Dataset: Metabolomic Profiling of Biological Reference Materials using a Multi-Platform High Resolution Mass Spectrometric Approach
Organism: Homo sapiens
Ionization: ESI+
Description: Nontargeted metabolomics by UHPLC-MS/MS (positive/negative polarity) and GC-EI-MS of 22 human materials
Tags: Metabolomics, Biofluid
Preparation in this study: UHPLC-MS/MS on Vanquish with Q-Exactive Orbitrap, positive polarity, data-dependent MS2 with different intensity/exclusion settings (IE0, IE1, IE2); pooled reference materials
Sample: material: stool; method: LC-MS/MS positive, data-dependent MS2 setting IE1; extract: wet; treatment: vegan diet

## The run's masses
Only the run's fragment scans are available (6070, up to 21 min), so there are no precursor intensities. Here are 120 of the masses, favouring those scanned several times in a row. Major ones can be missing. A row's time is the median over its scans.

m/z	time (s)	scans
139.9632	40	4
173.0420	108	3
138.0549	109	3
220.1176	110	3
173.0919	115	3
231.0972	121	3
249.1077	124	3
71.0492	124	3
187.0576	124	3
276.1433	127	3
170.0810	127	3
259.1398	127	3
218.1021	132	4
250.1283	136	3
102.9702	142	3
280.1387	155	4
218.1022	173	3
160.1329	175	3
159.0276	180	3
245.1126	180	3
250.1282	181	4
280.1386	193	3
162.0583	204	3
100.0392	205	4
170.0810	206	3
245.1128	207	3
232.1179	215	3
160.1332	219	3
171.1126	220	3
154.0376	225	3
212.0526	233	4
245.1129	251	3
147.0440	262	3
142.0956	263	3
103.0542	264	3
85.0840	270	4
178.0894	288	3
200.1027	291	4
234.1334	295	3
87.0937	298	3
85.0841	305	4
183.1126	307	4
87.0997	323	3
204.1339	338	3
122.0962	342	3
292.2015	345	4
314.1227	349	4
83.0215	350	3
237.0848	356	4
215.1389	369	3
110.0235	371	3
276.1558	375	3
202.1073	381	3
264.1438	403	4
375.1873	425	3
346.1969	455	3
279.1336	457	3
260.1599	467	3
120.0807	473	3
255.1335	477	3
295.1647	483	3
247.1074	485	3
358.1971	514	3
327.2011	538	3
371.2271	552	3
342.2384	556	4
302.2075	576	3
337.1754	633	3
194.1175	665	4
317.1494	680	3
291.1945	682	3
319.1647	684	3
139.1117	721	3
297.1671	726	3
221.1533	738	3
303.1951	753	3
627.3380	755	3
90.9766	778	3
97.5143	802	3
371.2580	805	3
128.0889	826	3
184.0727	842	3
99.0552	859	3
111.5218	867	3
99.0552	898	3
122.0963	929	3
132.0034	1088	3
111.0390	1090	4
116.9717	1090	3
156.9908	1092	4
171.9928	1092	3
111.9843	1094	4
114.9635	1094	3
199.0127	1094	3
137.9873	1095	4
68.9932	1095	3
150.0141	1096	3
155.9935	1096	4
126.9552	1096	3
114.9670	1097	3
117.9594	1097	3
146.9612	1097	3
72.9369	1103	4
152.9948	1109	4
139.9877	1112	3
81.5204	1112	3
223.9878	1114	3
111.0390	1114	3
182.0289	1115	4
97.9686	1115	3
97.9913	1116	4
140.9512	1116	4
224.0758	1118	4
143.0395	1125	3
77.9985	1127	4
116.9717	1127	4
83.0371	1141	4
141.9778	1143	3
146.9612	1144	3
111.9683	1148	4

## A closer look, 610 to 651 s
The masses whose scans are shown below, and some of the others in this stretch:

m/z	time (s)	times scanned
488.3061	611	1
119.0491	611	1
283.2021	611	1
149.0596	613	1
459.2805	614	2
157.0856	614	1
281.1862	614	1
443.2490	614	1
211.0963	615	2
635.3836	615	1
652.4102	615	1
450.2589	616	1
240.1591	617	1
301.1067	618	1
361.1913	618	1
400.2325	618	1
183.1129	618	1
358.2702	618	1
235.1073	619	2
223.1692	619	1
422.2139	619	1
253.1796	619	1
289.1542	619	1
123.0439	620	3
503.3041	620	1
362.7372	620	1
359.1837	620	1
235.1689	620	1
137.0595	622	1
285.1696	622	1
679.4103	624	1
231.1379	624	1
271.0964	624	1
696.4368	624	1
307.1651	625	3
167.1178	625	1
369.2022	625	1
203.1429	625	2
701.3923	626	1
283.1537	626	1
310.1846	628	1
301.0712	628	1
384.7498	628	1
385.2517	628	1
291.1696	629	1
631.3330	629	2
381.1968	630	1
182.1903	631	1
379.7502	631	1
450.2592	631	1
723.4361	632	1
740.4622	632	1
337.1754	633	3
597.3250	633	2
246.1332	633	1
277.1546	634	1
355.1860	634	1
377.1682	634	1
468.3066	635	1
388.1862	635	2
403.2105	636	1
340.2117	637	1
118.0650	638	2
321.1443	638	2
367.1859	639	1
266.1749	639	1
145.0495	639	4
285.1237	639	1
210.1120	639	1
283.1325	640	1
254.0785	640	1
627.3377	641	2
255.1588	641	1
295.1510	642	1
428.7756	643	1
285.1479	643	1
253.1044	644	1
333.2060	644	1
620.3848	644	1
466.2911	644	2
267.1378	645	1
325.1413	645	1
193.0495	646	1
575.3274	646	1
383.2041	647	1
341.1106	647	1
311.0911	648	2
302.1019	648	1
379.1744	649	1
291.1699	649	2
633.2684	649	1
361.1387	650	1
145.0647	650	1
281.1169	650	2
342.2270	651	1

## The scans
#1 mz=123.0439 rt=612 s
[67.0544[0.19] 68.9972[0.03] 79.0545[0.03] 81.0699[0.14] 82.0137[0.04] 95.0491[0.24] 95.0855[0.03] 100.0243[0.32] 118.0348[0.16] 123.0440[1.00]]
Composition C7H7O2+; not identified further. May be an in-source fragment.

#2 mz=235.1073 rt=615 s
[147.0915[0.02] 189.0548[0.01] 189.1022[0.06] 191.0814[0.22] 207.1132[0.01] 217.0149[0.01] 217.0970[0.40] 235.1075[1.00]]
Tentatively 4-(2-hydroxyethyl)-6,7-dimethyl-1H-quinoxaline-2,3-dione, Cc1cc2[nH]c(=O)c(=O)n(CCO)c2cc1C (C12H14N2O3, [M+H]+). Confidence 0.55.
Fragment ions: 147.0915 = C9H11N2+ (loss of C3H4O3); 189.1022 = C11H13N2O+ (loss of CH2O2); 191.0814 = C10H11N2O2+ (loss of C2H4O); 217.0970 = C12H13N2O2+ (loss of H2O); 235.1075 = precursor
Structure candidates for C12H14N2O3 [M+H]+, most likely first: 0.55 4-(2-hydroxyethyl)-6,7-dimethyl-1H-quinoxaline-2,3-dione, Cc1cc2[nH]c(=O)c(=O)n(CCO)c2cc1C; 0.45 something else

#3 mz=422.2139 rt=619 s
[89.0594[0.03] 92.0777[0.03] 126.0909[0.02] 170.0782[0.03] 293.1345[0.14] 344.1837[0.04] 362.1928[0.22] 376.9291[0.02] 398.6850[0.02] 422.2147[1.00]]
Best ion formula, uncertain: C20H33NNaO7+. Confidence 0.73.
Fragment ions: 89.0594 = C4H9O2+; 126.0909 = C7H12NO+; 170.0782 = C6H13NNaO3+; 344.1837 = C18H27NNaO4+ (loss of C2H6O3); 362.1928 = C18H29NNaO5+ (loss of C2H4O2); 422.2147 = precursor

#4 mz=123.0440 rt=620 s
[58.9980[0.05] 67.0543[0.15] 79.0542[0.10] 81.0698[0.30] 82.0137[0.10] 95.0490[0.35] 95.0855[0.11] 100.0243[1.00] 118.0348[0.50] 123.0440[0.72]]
Ion C7H7O2+, likely [M+H]+ of C7H6O2; structure open.

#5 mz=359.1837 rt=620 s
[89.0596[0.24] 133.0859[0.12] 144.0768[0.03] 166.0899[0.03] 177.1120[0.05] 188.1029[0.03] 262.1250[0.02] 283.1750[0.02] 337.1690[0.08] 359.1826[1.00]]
By mass alone: 144.0768 C5H10N3O2+, 133.0859 C6H13O3+, 89.0596 C4H9O2+.

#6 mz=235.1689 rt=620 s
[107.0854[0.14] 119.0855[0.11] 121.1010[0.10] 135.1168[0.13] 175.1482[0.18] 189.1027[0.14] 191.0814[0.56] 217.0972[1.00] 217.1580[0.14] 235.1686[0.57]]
Composition C15H23O2+; not identified further.

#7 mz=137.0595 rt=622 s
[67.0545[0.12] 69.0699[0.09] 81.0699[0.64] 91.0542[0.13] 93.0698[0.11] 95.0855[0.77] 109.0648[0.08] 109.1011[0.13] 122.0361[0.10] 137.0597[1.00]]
Ion C8H9O2+, likely [M+H]+ of C8H8O2; structure open. Confidence 0.80.
Fragment ions: 67.0545 = C5H7+ (loss of C3H2O2); 81.0699 = C6H9+ (loss of C2O2); 91.0542 = C7H7+ (loss of CH2O2); 93.0698 = C7H9+ (loss of CO2); 109.0648 = C7H9O+ (loss of CO); 122.0361 = C7H6O2+•; 137.0597 = precursor

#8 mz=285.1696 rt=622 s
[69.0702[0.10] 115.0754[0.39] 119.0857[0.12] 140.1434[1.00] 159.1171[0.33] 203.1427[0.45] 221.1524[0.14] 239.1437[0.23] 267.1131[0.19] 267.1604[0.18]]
By mass alone: 140.1434 C9H18N+, 119.0857 C9H11+, 115.0754 C6H11O2+, 69.0702 C5H9+.

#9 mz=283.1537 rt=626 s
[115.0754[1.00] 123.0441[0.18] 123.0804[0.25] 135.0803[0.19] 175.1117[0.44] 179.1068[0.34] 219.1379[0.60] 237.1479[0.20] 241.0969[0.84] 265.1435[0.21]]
Ion C15H23O5+, likely [M+H]+ of C15H22O5; structure open. Confidence 0.89.
Fragment ions: 115.0754 = C6H11O2+ (loss of C9H12O3); 123.0441 = C7H7O2+ (loss of C8H16O3); 123.0804 = C8H11O+ (loss of C7H12O4); 135.0803 = C9H11O+ (loss of C6H12O4); 175.1117 = C12H15O+ (loss of C3H8O4); 179.1068 = C11H15O2+ (loss of C4H8O3); 219.1379 = C14H19O2+ (loss of CH2O2 + H2O); 237.1479 = C14H21O3+ (loss of CH2O2); 265.1435 = C15H21O4+ (loss of H2O)

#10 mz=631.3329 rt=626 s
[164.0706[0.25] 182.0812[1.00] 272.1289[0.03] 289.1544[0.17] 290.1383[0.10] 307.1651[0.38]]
Tentative formulas, best first: C32H47N4O9+, score 0.17.

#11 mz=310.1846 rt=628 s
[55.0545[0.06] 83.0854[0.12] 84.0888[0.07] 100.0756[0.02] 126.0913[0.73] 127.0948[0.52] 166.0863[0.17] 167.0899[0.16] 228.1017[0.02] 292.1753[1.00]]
Neutral losses: H2O to 292.1753. By mass alone: 166.0863 C9H12NO2+, 126.0913 C7H12NO+, 83.0854 C6H11+, 55.0545 C4H7+.

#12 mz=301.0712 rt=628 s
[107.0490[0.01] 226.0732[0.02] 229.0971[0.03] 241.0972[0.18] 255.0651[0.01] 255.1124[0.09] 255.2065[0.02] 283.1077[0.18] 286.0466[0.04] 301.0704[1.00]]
By mass alone: 107.0490 C7H7O+.

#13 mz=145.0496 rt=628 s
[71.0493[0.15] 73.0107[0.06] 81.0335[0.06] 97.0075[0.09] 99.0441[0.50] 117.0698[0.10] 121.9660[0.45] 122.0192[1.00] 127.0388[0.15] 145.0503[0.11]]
Composition C6H9O4+; not identified further.

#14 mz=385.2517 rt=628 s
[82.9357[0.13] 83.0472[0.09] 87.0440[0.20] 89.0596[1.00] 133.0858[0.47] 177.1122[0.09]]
By mass alone: 133.0858 C6H13O3+, 89.0596 C4H9O2+, 87.0440 C4H7O2+.

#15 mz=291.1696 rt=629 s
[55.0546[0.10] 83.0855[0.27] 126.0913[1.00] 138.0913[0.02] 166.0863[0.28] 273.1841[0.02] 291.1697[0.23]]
Best ion formula, uncertain: C16H23N2O3+. Confidence 0.68.
Fragment ions: 55.0546 = C4H7+; 83.0855 = C6H11+; 126.0913 = C7H12NO+ (loss of C9H11NO2); 166.0863 = C9H12NO2+ (loss of C7H11NO); 291.1697 = precursor

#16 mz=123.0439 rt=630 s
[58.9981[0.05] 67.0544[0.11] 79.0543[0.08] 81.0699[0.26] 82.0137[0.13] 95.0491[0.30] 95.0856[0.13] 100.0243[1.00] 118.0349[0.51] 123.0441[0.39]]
Ion C7H7O2+, likely [M+H]+ of C7H6O2; structure open. Much of the strong signal is not assigned to this ion.

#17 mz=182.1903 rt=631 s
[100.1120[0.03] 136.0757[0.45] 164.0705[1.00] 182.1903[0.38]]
Best ion formula, uncertain: C12H24N+. This spectrum alone may not be enough to confirm it. Much of the strong signal is not assigned to this ion.

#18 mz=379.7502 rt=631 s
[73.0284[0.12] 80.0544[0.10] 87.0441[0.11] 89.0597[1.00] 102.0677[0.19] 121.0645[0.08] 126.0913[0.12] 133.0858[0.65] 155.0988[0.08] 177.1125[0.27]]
By mass alone: 133.0858 C6H13O3+, 126.0913 C7H12NO+, 121.0645 C8H9O+, 89.0597 C4H9O2+, 87.0441 C4H7O2+, 73.0284 C3H5O2+.

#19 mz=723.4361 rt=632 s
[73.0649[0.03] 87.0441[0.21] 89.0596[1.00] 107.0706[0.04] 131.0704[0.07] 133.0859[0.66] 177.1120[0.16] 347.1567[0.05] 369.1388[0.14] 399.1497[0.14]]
HO-PEG16-OH, OCCOCCOCCOCCOCCOCCOCCOCCOCCOCCOCCOCCOCCOCCOCCOCCO; C32H66O17, [M+H]+. No standard was run. Confidence 0.94. Likely class: Organooxygen compounds.
Fragment ions: 87.0441 = C4H7O2+; 89.0596 = C4H9O2+ (piece *CCOCCO); 131.0704 = C6H11O3+; 133.0859 = C6H13O3+ (piece *CCOCCOCCO); 177.1120 = C8H17O4+ (piece *CCOCCOCCOCCO); 369.1388 = C14H25O11+
Structure candidates for C32H66O17 [M+H]+, most likely first: 0.94 HO-PEG16-OH, OCCOCCOCCOCCOCCOCCOCCOCCOCCOCCOCCOCCOCCOCCOCCOCCO; 0.06 something else

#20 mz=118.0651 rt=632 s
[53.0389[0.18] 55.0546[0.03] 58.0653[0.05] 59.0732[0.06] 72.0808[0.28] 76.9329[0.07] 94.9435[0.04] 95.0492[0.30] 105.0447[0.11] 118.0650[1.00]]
Composition C8H8N+; not identified further.

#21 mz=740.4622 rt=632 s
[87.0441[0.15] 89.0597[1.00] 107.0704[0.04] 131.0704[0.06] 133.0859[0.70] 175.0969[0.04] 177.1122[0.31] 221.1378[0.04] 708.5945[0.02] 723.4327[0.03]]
Appears at about the same time as scan 19, and together they fit one molecule, C32H66O17, as [M+H]+ there and [M+NH4]+ here. Likely HO-PEG16-OH, OCCOCCOCCOCCOCCOCCOCCOCCOCCOCCOCCOCCOCCOCCOCCOCCO (C32H66O17, [M+NH4]+). Confidence 0.83. Likely class: Organooxygen compounds.
Fragment ions: 87.0441 = C4H7O2+; 89.0597 = C4H9O2+ (piece *CCOCCO); 107.0704 = C4H11O3+ (piece *OCCOCCO); 131.0704 = C6H11O3+; 133.0859 = C6H13O3+ (piece *CCOCCOCCO); 175.0969 = C8H15O4+; 177.1122 = C8H17O4+ (piece *CCOCCOCCOCCO); 221.1378 = C10H21O5+ (piece *CCOCCOCCOCCOCCO)
Structure candidates for C32H66O17 [M+NH4]+, most likely first: 0.83 HO-PEG16-OH, OCCOCCOCCOCCOCCOCCOCCOCCOCCOCCOCCOCCOCCOCCOCCOCCO; 0.17 something else

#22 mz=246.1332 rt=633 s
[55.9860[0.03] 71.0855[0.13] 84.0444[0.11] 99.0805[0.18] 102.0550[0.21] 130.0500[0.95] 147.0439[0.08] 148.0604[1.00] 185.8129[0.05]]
Tentatively Glu-C6:0, CCCCCC(=O)NC(CCC(=O)O)C(=O)O (C11H19NO5, [M+H]+). Confidence 0.52. Likely class: Carboxylic acids and derivatives.
Fragment ions: 71.0855 = C5H11+ (loss of C6H9NO5); 84.0444 = C4H6NO+ (loss of C7H14O4); 99.0805 = C6H11O+ (loss of C5H9NO4); 102.0550 = C4H8NO2+ (loss of C7H12O3); 130.0500 = C5H8NO3+ (loss of C6H12O2); 147.0439 = C9H7O2+; 148.0604 = C5H10NO4+ (loss of C6H10O)
Structure candidates for C11H19NO5 [M+H]+, most likely first: 0.52 Glu-C6:0, CCCCCC(=O)NC(CCC(=O)O)C(=O)O; 0.04 2-(3-methylpentanoylamino)pentanedioic acid, CCC(C)CC(=O)NC(CCC(=O)O)C(=O)O; 0.44 something else

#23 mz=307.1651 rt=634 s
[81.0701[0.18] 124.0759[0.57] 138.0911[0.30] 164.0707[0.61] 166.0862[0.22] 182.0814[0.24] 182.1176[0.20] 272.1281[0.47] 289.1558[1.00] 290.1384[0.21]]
Ion C16H23N2O4+, likely [M+H]+ of C16H22N2O4; structure open. Confidence 0.72.
Fragment ions: 81.0701 = C6H9+; 124.0759 = C7H10NO+ (loss of C9H13NO3); 138.0911 = C8H12NO+ (loss of C8H11NO3); 164.0707 = C9H10NO2+ (loss of C7H13NO2); 166.0862 = C9H12NO2+ (loss of C7H11NO2); 182.0814 = C9H12NO3+ (loss of C7H11NO); 182.1176 = C10H16NO2+ (loss of C6H7NO2); 272.1281 = C16H18NO3+ (loss of H2O + NH3); 290.1384 = C16H20NO4+ (loss of NH3)

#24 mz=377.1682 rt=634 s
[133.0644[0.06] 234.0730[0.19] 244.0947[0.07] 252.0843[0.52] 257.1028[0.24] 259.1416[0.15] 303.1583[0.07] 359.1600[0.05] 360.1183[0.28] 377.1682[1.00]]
Best ion formula, uncertain: C17H26N2NaO6+. Confidence 0.51.
Fragment ions: 133.0644 = C9H9O+; 234.0730 = C10H13NNaO4+ (loss of C7H13NO2); 244.0947 = C12H15NNaO3+ (loss of C5H11NO3); 252.0843 = C10H15NNaO5+ (loss of C7H11NO); 257.1028 = C12H17O6+ (loss of C5H9N2Na); 259.1416 = C13H20N2NaO2+ (loss of C4H6O4); 377.1682 = precursor

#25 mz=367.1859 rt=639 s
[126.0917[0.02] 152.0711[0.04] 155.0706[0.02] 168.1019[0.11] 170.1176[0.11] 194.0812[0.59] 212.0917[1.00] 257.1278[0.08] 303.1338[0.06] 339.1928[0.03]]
Best ion formula, uncertain: C18H27N2O6+. Confidence 0.51.
Fragment ions: 168.1019 = C9H14NO2+ (loss of C9H13NO4); 170.1176 = C9H16NO2+ (loss of C9H11NO4); 194.0812 = C10H12NO3+ (loss of C8H15NO3); 212.0917 = C10H14NO4+ (loss of C8H13NO2); 257.1278 = C15H17N2O2+; 303.1338 = C16H19N2O4+

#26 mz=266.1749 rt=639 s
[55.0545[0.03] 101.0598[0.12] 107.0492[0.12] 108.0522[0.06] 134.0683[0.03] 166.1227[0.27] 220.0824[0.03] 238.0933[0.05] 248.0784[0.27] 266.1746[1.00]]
Ion C15H24NO3+, likely [M+H]+ of C15H23NO3; structure open. Confidence 0.78.
Fragment ions: 55.0545 = C4H7+; 101.0598 = C5H9O2+ (loss of C10H15NO); 107.0492 = C7H7O+ (loss of C8H17NO2); 166.1227 = C10H16NO+ (loss of C5H8O2); 266.1746 = precursor

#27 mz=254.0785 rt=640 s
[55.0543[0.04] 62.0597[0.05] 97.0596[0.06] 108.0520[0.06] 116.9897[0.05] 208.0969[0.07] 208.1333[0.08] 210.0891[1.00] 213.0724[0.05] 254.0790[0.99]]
Best ion formula, uncertain: C13H13NNaO3+. Confidence 0.51.
Fragment ions: 55.0543 = C4H7+ (loss of C9H6NNaO3); 62.0597 = C2H8NO+ (loss of C11H5NaO2); 210.0891 = C12H13NNaO+ (loss of CO2); 254.0790 = precursor

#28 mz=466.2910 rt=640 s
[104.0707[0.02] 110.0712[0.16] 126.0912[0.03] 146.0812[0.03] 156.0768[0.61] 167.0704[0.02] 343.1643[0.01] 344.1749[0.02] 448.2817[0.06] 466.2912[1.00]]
Ion C24H40N3O6+, likely [M+H]+ of C24H39N3O6; structure open. Confidence 0.77. Likely class: Carboxylic acids and derivatives.
Fragment ions: 110.0712 = C5H8N3+; 126.0912 = C7H12NO+; 146.0812 = C6H12NO3+; 156.0768 = C6H10N3O2+; 448.2817 = C24H38N3O5+ (loss of H2O); 466.2912 = precursor

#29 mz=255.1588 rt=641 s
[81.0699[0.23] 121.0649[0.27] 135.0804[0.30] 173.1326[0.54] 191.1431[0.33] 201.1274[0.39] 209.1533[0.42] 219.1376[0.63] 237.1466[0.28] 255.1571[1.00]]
Neutral losses: 2 H2O to 219.1376, CH2O2 to 209.1533, 3 H2O to 201.1274, CH2O2 + H2O to 191.1431. By mass alone: 135.0804 C9H11O+, 121.0649 C8H9O+, 81.0699 C6H9+.

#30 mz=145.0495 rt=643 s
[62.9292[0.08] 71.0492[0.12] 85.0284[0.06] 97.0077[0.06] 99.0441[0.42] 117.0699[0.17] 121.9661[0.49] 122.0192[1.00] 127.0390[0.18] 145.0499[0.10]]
Composition C6H9O4+; not identified further.

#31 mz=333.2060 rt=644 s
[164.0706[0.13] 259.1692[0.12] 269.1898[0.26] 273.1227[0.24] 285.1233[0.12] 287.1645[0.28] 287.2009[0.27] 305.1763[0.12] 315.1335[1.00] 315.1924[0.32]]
Ion C20H29O4+, likely [M+H]+ of C20H28O4; structure open.

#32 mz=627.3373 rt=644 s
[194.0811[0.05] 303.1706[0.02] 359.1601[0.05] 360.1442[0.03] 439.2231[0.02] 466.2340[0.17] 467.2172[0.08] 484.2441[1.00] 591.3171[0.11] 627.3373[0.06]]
Ion C33H47N4O8+, likely [M+H]+ of C33H46N4O8; structure open. Confidence 0.79. Likely class: Tetrapyrroles and derivatives.
Fragment ions: 194.0811 = C10H12NO3+; 359.1601 = C19H23N2O5+; 466.2340 = C26H32N3O5+ (loss of C7H15NO3); 467.2172 = C26H31N2O6+ (loss of C7H16N2O2); 484.2441 = C26H34N3O6+ (loss of C7H13NO2); 591.3171 = C33H43N4O6+ (loss of 2 H2O); 627.3373 = precursor

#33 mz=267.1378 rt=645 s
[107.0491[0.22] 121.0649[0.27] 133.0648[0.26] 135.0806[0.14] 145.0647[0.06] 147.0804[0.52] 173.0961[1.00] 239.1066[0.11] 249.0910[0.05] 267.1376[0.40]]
Composition C18H19O2+; not identified further. Confidence 1.00.
Fragment ions: 107.0491 = C7H7O+ (loss of C11H12O); 121.0649 = C8H9O+ (loss of C10H10O); 133.0648 = C9H9O+ (loss of C9H10O); 135.0806 = C9H11O+ (loss of C9H8O); 145.0647 = C10H9O+ (loss of C8H10O); 147.0804 = C10H11O+ (loss of C8H8O); 173.0961 = C12H13O+ (loss of C6H6O); 239.1066 = C16H15O2+ (loss of C2H4); 267.1376 = precursor

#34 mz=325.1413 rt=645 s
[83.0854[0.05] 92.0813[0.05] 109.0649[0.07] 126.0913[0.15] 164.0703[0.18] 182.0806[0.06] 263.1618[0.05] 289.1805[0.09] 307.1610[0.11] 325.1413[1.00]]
By mass alone: 126.0913 C7H12NO+, 109.0649 C7H9O+, 83.0854 C6H11+.

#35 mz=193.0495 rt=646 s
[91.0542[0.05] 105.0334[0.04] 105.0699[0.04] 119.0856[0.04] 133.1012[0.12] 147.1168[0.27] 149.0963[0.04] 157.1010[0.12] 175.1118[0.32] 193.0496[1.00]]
Best ion formula, uncertain: C10H9O4+.

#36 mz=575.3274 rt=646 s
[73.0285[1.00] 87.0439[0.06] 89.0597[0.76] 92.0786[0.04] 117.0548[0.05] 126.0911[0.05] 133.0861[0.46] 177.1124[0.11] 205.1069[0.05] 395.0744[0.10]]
Ion C25H51O14+, likely [M+H]+ of C25H50O14; structure open. Confidence 0.92. Likely class: Carboxylic acids and derivatives.
Fragment ions: 73.0285 = C3H5O2+; 87.0439 = C4H7O2+; 89.0597 = C4H9O2+; 117.0548 = C5H9O3+; 133.0861 = C6H13O3+; 177.1124 = C8H17O4+; 205.1069 = C9H17O5+
Structure candidates for C25H50O14 [M+H]+, most likely first: 0.16 O=COCCOCCOCCOCCOCCOCCOCCOCCOCCOCCOCCOCCO (in silico); 0.06 O=C(O)CCOCCOCCOCCOCCOCCOCCOCCOCCOCCOCCOCCO; 0.04 COC(=O)COCCOCCOCCOCCOCCOCCOCCOCCOCCOCCOCCO; 0.74 something else

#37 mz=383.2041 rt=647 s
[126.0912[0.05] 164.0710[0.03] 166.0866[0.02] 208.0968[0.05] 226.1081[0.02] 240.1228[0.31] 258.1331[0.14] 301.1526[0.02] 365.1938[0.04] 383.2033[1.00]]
Neutral losses: H2O to 365.1938. By mass alone: 166.0866 C9H12NO2+, 126.0912 C7H12NO+.

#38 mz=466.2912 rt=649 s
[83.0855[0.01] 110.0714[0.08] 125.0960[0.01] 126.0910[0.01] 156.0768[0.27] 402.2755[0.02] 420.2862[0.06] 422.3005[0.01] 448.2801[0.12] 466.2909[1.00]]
Ion C24H40N3O6+, likely [M+H]+ of C24H39N3O6; structure open. Confidence 0.75. Likely class: Carboxylic acids and derivatives.
Fragment ions: 110.0714 = C5H8N3+; 126.0910 = C7H12NO+; 156.0768 = C6H10N3O2+; 402.2755 = C23H36N3O3+ (loss of CH2O2 + H2O); 420.2862 = C23H38N3O4+ (loss of CH2O2); 422.3005 = C23H40N3O4+ (loss of CO2); 448.2801 = C24H38N3O5+ (loss of H2O); 466.2909 = precursor

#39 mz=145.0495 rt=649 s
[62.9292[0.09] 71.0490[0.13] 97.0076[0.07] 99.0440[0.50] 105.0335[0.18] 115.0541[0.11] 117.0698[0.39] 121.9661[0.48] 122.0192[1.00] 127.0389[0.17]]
Composition C6H9O4+; not identified further.

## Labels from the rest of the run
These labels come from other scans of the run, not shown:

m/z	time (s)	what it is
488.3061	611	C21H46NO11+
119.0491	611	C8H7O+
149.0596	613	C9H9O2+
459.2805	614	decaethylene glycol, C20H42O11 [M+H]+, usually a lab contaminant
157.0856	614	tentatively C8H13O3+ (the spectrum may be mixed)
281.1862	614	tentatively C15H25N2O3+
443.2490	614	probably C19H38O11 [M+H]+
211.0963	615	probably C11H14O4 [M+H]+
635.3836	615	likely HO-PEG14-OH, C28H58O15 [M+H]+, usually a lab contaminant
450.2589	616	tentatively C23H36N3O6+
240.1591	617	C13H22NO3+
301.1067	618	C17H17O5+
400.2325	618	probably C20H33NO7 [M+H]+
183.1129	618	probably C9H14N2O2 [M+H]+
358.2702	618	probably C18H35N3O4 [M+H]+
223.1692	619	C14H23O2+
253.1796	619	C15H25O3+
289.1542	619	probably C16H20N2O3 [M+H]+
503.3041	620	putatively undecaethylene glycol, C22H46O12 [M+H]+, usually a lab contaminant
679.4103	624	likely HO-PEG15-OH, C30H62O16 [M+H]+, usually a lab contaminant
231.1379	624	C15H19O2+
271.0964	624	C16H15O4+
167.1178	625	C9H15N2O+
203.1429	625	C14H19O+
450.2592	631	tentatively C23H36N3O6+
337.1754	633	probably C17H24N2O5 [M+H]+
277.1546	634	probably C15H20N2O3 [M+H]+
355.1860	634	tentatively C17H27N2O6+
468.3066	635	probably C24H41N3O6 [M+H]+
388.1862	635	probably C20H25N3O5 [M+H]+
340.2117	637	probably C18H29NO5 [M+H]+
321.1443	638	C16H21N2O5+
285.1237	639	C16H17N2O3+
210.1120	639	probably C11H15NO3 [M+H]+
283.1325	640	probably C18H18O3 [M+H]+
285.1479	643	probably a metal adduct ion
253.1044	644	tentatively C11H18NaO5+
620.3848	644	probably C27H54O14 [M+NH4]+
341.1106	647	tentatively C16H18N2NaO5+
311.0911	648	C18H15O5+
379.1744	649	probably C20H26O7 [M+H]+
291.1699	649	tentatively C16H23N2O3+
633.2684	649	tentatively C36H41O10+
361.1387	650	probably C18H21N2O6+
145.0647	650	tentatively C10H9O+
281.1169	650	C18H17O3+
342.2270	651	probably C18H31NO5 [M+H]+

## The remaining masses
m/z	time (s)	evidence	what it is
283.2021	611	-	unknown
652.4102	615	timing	probably [M+NH4]+ of the molecule that gives 635.3836 (likely HO-PEG14-OH), usually a lab contaminant
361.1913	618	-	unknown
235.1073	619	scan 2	tentatively 4-(2-hydroxyethyl)-6,7-dimethyl-1H-quinoxaline-2,3-dione, C12H14N2O3 [M+H]+
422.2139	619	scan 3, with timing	probably [M+Na]+ of the molecule that gives 400.2325 (C20H33NO7)
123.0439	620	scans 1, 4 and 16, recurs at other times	probably C7H6O2 [M+H]+ (perhaps background, or a peak's tail)
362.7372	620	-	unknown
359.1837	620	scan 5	unknown
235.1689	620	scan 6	probably C15H23O2+
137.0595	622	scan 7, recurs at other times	probably C8H8O2 [M+H]+ (perhaps background, or a peak's tail)
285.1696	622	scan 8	unknown
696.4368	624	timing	probably [M+NH4]+ of the molecule that gives 679.4103 (likely HO-PEG15-OH), usually a lab contaminant
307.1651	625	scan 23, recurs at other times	probably C16H22N2O4 [M+H]+ (perhaps background, or a peak's tail)
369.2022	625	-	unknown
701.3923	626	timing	probably [M+Na]+ of the molecule that gives 679.4103 (likely HO-PEG15-OH), usually a lab contaminant
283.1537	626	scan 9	probably C15H22O5 [M+H]+
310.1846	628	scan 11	unknown
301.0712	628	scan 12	unknown
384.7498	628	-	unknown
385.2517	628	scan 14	unknown
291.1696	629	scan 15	tentatively C16H23N2O3+
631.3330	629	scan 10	unknown
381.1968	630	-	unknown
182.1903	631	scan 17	tentatively C12H24N+ (the spectrum may be mixed)
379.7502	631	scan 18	unknown
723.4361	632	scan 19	HO-PEG16-OH, C32H66O17 [M+H]+, usually a lab contaminant
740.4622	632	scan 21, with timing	probably [M+NH4]+ of the molecule that gives 723.4361 (HO-PEG16-OH), usually a lab contaminant
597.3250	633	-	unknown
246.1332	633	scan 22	tentatively Glu-C6:0, C11H19NO5 [M+H]+
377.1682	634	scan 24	tentatively C17H26N2NaO6+
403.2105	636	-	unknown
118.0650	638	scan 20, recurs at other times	probably C8H8N+ (perhaps background, or a peak's tail)
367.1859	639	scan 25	tentatively C18H27N2O6+
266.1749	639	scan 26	probably C15H23NO3 [M+H]+
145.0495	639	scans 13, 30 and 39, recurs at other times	probably C6H9O4+ (perhaps background, or a peak's tail)
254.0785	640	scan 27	tentatively C13H13NNaO3+
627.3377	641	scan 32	probably C33H46N4O8 [M+H]+
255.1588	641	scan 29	unknown
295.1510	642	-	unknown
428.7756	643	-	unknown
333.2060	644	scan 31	probably C20H28O4 [M+H]+
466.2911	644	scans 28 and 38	probably C24H39N3O6 [M+H]+
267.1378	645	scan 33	C18H19O2+
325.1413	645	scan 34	unknown
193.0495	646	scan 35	tentatively C10H9O4+
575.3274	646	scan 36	probably C25H50O14 [M+H]+
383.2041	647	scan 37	unknown
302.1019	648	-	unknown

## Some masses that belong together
- At 615 s, 2 masses probably come from one molecule, likely HO-PEG14-OH (C28H58O15), usually a lab contaminant: 635.3836 [M+H]+ and 652.4102 [M+NH4]+.
- At 618 s, 2 masses probably come from one molecule, C20H33NO7: 400.2325 [M+H]+ and 422.2139 [M+Na]+.
- At 624 s, 3 masses probably come from one molecule, likely HO-PEG15-OH (C30H62O16), usually a lab contaminant: 679.4103 [M+H]+, 701.3923 [M+Na]+ and 696.4368 [M+NH4]+.
- At 632 s, 2 masses probably come from one molecule, HO-PEG16-OH (C32H66O17), usually a lab contaminant: 723.4361 [M+H]+ and 740.4622 [M+NH4]+.